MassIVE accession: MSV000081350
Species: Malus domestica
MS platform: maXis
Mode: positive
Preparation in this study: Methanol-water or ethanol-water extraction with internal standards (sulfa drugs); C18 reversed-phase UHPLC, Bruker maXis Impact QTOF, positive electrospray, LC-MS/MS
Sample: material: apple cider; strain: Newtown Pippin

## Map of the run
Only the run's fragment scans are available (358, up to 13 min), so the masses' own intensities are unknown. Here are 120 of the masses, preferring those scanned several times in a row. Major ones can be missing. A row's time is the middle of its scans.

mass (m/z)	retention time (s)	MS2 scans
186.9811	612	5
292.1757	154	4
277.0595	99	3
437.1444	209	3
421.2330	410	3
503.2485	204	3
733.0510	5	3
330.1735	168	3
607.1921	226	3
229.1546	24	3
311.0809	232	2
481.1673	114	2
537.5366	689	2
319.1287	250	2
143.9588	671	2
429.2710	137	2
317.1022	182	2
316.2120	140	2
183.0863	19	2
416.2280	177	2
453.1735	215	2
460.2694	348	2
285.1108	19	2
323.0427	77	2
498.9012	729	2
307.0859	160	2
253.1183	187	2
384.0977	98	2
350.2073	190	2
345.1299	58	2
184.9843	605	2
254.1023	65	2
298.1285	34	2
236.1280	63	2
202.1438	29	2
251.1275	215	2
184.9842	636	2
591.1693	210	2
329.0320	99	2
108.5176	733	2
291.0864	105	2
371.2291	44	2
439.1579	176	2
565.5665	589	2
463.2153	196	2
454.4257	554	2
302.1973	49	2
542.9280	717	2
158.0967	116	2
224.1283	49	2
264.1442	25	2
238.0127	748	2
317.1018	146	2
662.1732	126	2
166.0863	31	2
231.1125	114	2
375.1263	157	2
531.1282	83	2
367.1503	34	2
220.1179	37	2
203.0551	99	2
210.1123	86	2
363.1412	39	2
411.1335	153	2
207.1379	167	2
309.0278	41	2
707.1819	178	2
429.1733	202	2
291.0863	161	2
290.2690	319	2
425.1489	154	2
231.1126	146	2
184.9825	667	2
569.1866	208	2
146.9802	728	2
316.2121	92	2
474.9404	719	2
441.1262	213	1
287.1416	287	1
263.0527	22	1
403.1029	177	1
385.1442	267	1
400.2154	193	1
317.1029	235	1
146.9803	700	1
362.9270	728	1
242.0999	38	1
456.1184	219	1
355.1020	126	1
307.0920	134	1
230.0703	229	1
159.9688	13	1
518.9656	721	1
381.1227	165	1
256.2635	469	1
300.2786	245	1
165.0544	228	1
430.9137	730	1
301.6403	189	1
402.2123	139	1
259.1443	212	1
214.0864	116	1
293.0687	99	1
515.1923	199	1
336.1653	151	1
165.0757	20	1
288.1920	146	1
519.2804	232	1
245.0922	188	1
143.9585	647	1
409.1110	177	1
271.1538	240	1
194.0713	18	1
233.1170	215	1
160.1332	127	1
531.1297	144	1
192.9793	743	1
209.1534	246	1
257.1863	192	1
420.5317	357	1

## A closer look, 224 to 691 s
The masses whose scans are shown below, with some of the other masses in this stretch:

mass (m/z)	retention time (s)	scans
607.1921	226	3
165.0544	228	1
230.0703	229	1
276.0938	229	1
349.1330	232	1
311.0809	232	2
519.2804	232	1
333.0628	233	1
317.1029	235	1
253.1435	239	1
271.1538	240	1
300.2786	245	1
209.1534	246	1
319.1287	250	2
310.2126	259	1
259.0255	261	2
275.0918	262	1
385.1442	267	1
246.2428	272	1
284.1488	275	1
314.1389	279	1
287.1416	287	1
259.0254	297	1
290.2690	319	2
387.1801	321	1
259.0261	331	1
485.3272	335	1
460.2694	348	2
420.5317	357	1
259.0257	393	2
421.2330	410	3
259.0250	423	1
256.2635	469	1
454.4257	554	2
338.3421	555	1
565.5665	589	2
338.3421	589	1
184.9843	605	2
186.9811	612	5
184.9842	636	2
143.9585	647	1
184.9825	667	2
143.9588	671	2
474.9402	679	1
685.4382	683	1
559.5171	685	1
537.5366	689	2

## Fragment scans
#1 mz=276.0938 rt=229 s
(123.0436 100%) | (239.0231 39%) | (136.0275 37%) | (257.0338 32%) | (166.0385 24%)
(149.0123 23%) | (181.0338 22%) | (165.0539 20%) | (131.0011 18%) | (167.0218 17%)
Reads as calcium adduct ion (CaC10H22NO3S+).

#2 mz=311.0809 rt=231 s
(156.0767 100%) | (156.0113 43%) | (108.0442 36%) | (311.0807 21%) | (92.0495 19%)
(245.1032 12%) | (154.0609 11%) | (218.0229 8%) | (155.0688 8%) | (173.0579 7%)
[M+H]+ of C12H14N4O4S, probably Sulfadimethoxine, COc1cc(NS(=O)(=O)c2ccc(N)cc2)nc(OC)n1. Class: Benzene and substituted derivatives.
Possible structures for C12H14N4O4S [M+H]+ (probability):
- Sulfadimethoxine, COc1cc(NS(=O)(=O)c2ccc(N)cc2)nc(OC)n1: 79%
- sulphamoprine, COc1cc(OC)nc(NS(=O)(=O)c2ccc(N)cc2)n1: 9%
- Sulfadoxine, COc1ncnc(NS(=O)(=O)c2ccc(N)cc2)c1OC: 5%
- other: 7%
Peak formulas, by exact mass:
- 92.0495 = C6H6N+ (piece *c1ccc(N)cc1)
- 108.0442 = C6H6NO+
- 154.0609 = C6H8N3O2+ (piece *Nc1cc(OC)nc(OC)n1)
- 156.0113 = C6H6NO2S+ (piece *S(=O)(=O)c1ccc(N)cc1)
- 156.0767 = C6H10N3O2+ (piece *Nc1cc(OC)nc(OC)n1)
- 218.0229 = C6H8N3O4S+ (piece *S(=O)(=O)Nc1cc(OC)nc(OC)n1)
- 245.1032 = C12H13N4O2+ (loss of H2O2S)
- 311.0807 = precursor

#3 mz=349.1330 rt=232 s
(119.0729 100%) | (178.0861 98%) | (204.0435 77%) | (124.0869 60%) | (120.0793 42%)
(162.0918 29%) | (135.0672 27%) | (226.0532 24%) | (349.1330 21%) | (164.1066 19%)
[M+H]+ of C16H20N4O3S; a weak lead is Cc1cc(C)nc(NS(=O)(=O)c2ccc(NC(=O)C(C)C)cc2)n1 or something close to it. Class: Benzene and substituted derivatives.
Peak formulas, by exact mass:
- 119.0729 = C8H9N+•
- 124.0869 = C6H10N3+
- 135.0672 = C6H7N4+
- 162.0918 = C10H12NO+ (loss of C6H9N3O2S)
- 164.1066 = C10H14NO+ (loss of C6H7N3O2S)
- 178.0861 = C10H12NO2+ (loss of C6H9N3OS)
- 226.0532 = C10H12NO3S+ (loss of C6H9N3)
- 349.1330 = precursor

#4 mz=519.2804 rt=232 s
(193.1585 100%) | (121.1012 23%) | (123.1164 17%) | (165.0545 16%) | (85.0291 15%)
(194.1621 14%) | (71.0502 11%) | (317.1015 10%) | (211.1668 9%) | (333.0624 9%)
Low-mass fragments fit 123.1164 C9H15+, 121.1012 C9H13+.

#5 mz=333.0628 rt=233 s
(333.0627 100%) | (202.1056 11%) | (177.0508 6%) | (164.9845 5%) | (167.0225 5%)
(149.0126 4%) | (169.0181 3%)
Elutes with scan 2, and the two masses fit one molecule, C12H14N4O4S, as [M+H]+ there and [M+Na]+ here. That would make the ion C12H14N4NaO4S+.
Peak formulas, by exact mass:
- 169.0181 = C5H5N4OS+ (loss of C7H9NaO3)
- 177.0508 = C6H8N3NaO2+•
- 333.0627 = precursor

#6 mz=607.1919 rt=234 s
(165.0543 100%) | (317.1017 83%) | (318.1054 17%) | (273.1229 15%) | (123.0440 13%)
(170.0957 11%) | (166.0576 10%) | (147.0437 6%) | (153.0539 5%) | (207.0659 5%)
Low-mass fragments fit 170.0957 C12H12N+, 123.0440 C7H7O2+.

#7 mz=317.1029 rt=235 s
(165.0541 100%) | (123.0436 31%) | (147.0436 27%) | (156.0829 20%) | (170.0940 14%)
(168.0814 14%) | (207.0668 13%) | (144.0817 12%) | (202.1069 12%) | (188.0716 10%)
C17H17O6+; most likely C17H16O6 as [M+H]+. No structure assigned.
Peak formulas, by exact mass:
- 123.0436 = C7H7O2+ (loss of C10H10O4)
- 147.0436 = C9H7O2+ (loss of C8H10O4)
- 165.0541 = C9H9O3+ (loss of C8H8O3)

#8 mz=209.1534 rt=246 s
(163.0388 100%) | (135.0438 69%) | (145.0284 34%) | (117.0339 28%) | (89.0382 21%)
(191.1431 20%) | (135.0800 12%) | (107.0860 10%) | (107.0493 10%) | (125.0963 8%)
C13H21O2+; most likely C13H20O2 as [M+H]+. No structure assigned. Much of the strong signal is not assigned to this ion.

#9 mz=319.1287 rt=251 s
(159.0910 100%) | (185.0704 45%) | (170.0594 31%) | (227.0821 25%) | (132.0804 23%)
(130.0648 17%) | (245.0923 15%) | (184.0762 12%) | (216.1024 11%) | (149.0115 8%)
C16H19N2O5+; most likely C16H18N2O5 as [M+H]+. No structure assigned.
Possible structures for C16H18N2O5 [M+H]+ (probability):
- CCOC(=O)C(Cc1c[nH]c2ccccc12)NC(=O)CC(=O)O (in silico): 19%
- other: 81%
Peak formulas, by exact mass:
- 130.0648 = C9H8N+ (loss of C7H11NO5)
- 132.0804 = C9H10N+ (loss of C7H9NO5)
- 159.0910 = C10H11N2+ (loss of C6H8O5)
- 170.0594 = C11H8NO+ (loss of C5H11NO4)
- 184.0762 = C12H10NO+ (loss of C4H9NO4)
- 185.0704 = C11H9N2O+ (loss of C5H10O4)
- 216.1024 = C13H14NO2+ (loss of C3H5NO3)
- 227.0821 = C13H11N2O2+ (loss of C3H8O3)
- 245.0923 = C13H13N2O3+ (loss of C3H6O2)

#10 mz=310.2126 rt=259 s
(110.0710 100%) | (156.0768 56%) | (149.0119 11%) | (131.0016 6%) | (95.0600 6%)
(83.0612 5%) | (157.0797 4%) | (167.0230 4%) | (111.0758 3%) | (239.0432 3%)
Tentatively C10:0 N-Acyl Histidine, CCCCCCCCCC(=O)NC(Cc1cnc[nH]1)C(=O)O (C16H27N3O3, [M+H]+).
Possible structures for C16H27N3O3 [M+H]+ (probability):
- C10:0 N-Acyl Histidine, CCCCCCCCCC(=O)NC(Cc1cnc[nH]1)C(=O)O: 59%
- other: 41%
Peak formulas, by exact mass:
- 83.0612 = C4H7N2+
- 95.0600 = C5H7N2+
- 110.0710 = C5H8N3+
- 156.0768 = C6H10N3O2+ (loss of C10H18O)

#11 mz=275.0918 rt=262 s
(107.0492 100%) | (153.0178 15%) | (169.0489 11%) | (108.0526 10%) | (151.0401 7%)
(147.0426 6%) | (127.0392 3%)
Likely phloretin, O=C(CCc1ccc(O)cc1)c1c(O)cc(O)cc1O or a close isomer (C15H14O5, [M+H]+). Class: Linear 1,3-diarylpropanoids.
Possible structures for C15H14O5 [M+H]+ (probability):
- phloretin, O=C(CCc1ccc(O)cc1)c1c(O)cc(O)cc1O: 44%
- other: 56%
Peak formulas, by exact mass:
- 107.0492 = C7H7O+ (loss of C8H8O4)
- 153.0178 = C7H5O4+ (loss of C8H10O)
- 169.0489 = C8H9O4+ (loss of C7H6O)

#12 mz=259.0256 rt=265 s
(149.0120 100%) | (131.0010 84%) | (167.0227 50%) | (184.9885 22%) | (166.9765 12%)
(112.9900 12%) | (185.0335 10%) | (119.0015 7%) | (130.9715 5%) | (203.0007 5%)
Reads as metal adduct ion.

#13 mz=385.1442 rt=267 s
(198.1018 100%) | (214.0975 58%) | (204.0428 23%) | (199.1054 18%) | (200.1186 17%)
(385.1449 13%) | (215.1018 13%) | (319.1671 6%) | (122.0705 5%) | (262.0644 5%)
C18H21N6O2S+; most likely C18H20N6O2S as [M+H]+. No structure assigned.

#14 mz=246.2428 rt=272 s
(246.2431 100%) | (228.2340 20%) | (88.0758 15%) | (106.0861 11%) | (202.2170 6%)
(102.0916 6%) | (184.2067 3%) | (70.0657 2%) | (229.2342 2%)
Ion formula C14H32NO2+; adduct and structure open. Class: Fatty Acyls.
Peak formulas, by exact mass:
- 184.2067 = C12H26N+ (loss of C2H6O2)
- 202.2170 = C12H28NO+ (loss of C2H4O)
- 246.2431 = precursor

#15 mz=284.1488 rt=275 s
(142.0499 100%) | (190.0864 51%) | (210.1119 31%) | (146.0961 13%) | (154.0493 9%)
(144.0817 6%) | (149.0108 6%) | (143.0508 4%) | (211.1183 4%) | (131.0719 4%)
Tentative formulas, best first: C14H22NO5+ 0.63. If C14H22NO5+: assigned product ions: 210.1119 C11H16NO3+, 190.0864 C11H12NO2+, 154.0493 C7H8NO3+, 146.0961 C10H12N+, 142.0499 C6H8NO3+.

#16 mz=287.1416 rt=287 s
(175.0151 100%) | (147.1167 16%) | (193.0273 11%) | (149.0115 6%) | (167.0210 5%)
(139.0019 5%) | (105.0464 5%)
Tentative formulas, best first: C14H24O4P+ 0.17. Low-mass fragments fit 147.1167 C11H15+.

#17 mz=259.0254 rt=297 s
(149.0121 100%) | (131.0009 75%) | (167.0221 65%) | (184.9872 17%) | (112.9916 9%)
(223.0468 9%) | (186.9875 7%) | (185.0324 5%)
Reads as metal adduct ion.

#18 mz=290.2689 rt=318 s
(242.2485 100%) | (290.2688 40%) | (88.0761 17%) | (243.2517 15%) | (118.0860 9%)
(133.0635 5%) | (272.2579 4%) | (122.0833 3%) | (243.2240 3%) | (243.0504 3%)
C16H36NO3+; most likely C16H35NO3 as [M+H]+. No structure assigned. Class: Organonitrogen compounds.
Possible structures for C16H35NO3 [M+H]+ (probability):
- N,N-bis(2-hydroxyethyl)dodecan-1-amine oxide, CCCCCCCCCCCC[N+]([O-])(CCO)CCO: 46%
- other: 54%
Peak formulas, by exact mass:
- 88.0761 = C4H10NO+
- 118.0860 = C5H12NO2+ (loss of C11H24O)
- 242.2485 = C15H32NO+ (loss of CH4O2)
- 290.2688 = precursor

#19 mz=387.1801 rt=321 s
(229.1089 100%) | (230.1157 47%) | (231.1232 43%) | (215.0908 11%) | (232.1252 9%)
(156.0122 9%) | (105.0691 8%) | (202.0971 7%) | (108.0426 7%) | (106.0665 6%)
Ion formula C22H27O6+; adduct and structure open. This scan alone may not settle the call.

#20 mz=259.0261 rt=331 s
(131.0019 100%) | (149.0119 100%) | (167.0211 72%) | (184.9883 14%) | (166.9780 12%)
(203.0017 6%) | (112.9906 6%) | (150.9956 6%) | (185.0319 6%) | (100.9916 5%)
Reads as metal adduct ion.

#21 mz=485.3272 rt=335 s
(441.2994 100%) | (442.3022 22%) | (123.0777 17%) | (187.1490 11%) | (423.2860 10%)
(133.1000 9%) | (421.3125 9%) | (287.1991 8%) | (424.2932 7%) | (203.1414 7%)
Best ion formula, uncertain: C30H45O5+. This scan alone may not settle the call.
Peak formulas, by exact mass:
- 287.1991 = C19H27O2+ (loss of C11H18O3)
- 441.2994 = C28H41O4+ (loss of C2H4O)

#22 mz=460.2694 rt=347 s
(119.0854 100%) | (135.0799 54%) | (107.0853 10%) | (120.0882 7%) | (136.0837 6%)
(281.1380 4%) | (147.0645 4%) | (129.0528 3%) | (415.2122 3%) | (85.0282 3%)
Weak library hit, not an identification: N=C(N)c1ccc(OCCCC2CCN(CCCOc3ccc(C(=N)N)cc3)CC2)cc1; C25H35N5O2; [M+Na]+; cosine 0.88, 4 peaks. Low-mass fragments fit 119.0854 C9H11+, 107.0853 C8H11+.

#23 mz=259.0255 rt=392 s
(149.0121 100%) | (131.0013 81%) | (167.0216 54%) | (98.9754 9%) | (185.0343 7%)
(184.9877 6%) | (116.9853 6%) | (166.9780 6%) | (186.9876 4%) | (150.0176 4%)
Reads as metal adduct ion.

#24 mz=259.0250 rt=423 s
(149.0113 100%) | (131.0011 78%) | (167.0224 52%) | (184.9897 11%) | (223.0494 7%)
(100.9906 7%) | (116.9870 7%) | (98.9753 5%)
Reads as metal adduct ion.

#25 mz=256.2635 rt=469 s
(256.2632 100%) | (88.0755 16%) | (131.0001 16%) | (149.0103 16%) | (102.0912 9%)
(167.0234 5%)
C16H34NO+; most likely C16H33NO as [M+H]+. No structure assigned.

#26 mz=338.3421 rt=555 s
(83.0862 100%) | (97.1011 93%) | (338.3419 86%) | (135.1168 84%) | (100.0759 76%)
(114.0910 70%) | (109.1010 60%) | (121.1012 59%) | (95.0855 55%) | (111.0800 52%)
C22H44NO+; most likely C22H43NO as [M+H]+. No structure assigned. Class: Fatty Acyls.
Peak formulas, by exact mass:
- 83.0862 = C6H11+
- 95.0855 = C7H11+
- 97.1011 = C7H13+
- 100.0759 = C5H10NO+
- 109.1010 = C8H13+
- 111.0800 = C7H11O+
- 114.0910 = C6H12NO+
- 121.1012 = C9H13+
- 135.1168 = C10H15+
- 338.3419 = precursor

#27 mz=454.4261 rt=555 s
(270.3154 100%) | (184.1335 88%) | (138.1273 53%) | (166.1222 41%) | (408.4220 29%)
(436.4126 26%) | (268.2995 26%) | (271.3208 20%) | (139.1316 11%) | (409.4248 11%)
[M+H]+ of C28H55NO3; a weak lead is 10-(octadecylamino)-10-oxodecanoic acid, CCCCCCCCCCCCCCCCCCNC(=O)CCCCCCCCC(=O)O or something close to it. Class: Fatty Acyls.
Peak formulas, by exact mass:
- 138.1273 = C9H16N+
- 166.1222 = C10H16NO+
- 184.1335 = C10H18NO2+
- 268.2995 = C18H38N+ (loss of C10H18O3)
- 270.3154 = C18H40N+ (loss of C10H16O3)
- 436.4126 = C28H54NO2+ (loss of H2O)

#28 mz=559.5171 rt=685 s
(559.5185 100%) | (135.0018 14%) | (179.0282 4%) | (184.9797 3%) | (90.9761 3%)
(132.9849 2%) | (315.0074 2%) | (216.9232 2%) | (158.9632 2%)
Ion formula C34H68N2NaO2+; adduct and structure open. This ion alone may not settle the call.

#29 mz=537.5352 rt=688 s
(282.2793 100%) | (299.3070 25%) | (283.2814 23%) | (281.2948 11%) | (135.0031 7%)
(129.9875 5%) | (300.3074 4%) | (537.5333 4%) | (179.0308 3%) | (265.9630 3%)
[M+H]+ of C34H68N2O2; a weak lead is N-[2-(hexadecanoylamino)ethyl]hexadecanamide, CCCCCCCCCCCCCCCC(=O)NCCNC(=O)CCCCCCCCCCCCCCC or something close to it. Class: Fatty Acyls. This scan alone may not settle the call.
Peak formulas, by exact mass:
- 281.2948 = C18H37N2+
- 282.2793 = C18H36NO+
- 537.5333 = precursor

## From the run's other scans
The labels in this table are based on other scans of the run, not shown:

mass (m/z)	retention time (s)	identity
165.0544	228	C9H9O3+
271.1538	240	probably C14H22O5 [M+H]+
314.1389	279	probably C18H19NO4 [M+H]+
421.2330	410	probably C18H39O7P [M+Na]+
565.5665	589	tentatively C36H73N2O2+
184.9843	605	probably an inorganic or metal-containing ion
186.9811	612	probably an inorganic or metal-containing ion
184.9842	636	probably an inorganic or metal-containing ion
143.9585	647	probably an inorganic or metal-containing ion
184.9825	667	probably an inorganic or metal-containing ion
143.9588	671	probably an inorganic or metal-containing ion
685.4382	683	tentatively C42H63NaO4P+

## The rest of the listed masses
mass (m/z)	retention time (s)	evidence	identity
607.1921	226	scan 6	unlabelled
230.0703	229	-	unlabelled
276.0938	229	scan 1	probably a calcium adduct ion
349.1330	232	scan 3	tentatively Cc1cc(C)nc(NS(=O)(=O)c2ccc(NC(=O)C(C)C)cc2)n1 or an isomer, C16H20N4O3S [M+H]+
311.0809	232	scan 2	likely Sulfadimethoxine, C12H14N4O4S [M+H]+, often an added standard
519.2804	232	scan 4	unlabelled
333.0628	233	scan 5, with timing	probably [M+Na]+ of the molecule that gives 311.0809 (likely Sulfadimethoxine), often an added standard
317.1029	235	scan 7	probably C17H16O6 [M+H]+
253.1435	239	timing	probably [M+H-H2O]+ of the molecule that gives 271.1538 (C14H22O5)
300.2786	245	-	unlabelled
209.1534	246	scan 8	probably C13H20O2 [M+H]+ (the spectrum may be mixed)
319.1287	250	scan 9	probably C16H18N2O5 [M+H]+
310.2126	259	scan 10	tentatively C10:0 N-Acyl Histidine, C16H27N3O3 [M+H]+
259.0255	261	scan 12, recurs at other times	probably a metal adduct ion (perhaps background, or a peak's tail)
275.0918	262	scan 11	likely phloretin or an isomer, C15H14O5 [M+H]+
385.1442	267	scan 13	probably C18H20N6O2S [M+H]+
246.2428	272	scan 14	C14H32NO2+
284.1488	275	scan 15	unlabelled
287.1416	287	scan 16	unlabelled
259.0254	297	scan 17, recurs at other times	probably a metal adduct ion (perhaps background, or a peak's tail)
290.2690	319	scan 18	probably C16H35NO3 [M+H]+
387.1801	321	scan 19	probably C22H27O6+
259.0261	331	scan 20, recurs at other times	probably a metal adduct ion (perhaps background, or a peak's tail)
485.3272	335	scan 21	tentatively C30H45O5+
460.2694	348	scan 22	unlabelled
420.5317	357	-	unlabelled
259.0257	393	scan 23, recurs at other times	probably a metal adduct ion (perhaps background, or a peak's tail)
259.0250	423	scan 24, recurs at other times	probably a metal adduct ion (perhaps background, or a peak's tail)
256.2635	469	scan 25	probably C16H33NO [M+H]+
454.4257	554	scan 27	tentatively 10-(octadecylamino)-10-oxodecanoic acid or an isomer, C28H55NO3 [M+H]+, usually a lab contaminant
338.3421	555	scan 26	probably C22H43NO [M+H]+
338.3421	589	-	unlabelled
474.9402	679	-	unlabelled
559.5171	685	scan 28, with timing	probably [M+Na]+ of the molecule that gives 537.5366 (tentatively N-[2-(hexadecanoylamino)ethyl]hexadecanamide or an isomer), usually a lab contaminant
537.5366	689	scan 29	tentatively N-[2-(hexadecanoylamino)ethyl]hexadecanamide or an isomer, C34H68N2O2 [M+H]+, usually a lab contaminant

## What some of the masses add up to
- At 232 s, 2 masses probably come from one molecule, likely Sulfadimethoxine (C12H14N4O4S), often an added standard: 311.0809 [M+H]+ and 333.0628 [M+Na]+.
- At 240 s, 2 masses probably come from one molecule, C14H22O5: 271.1538 [M+H]+ and 253.1435 [M+H-H2O]+.
- At 689 s, 2 masses probably come from one molecule, tentatively N-[2-(hexadecanoylamino)ethyl]hexadecanamide or an isomer (C34H68N2O2), usually a lab contaminant: 537.5366 [M+H]+ and 559.5171 [M+Na]+.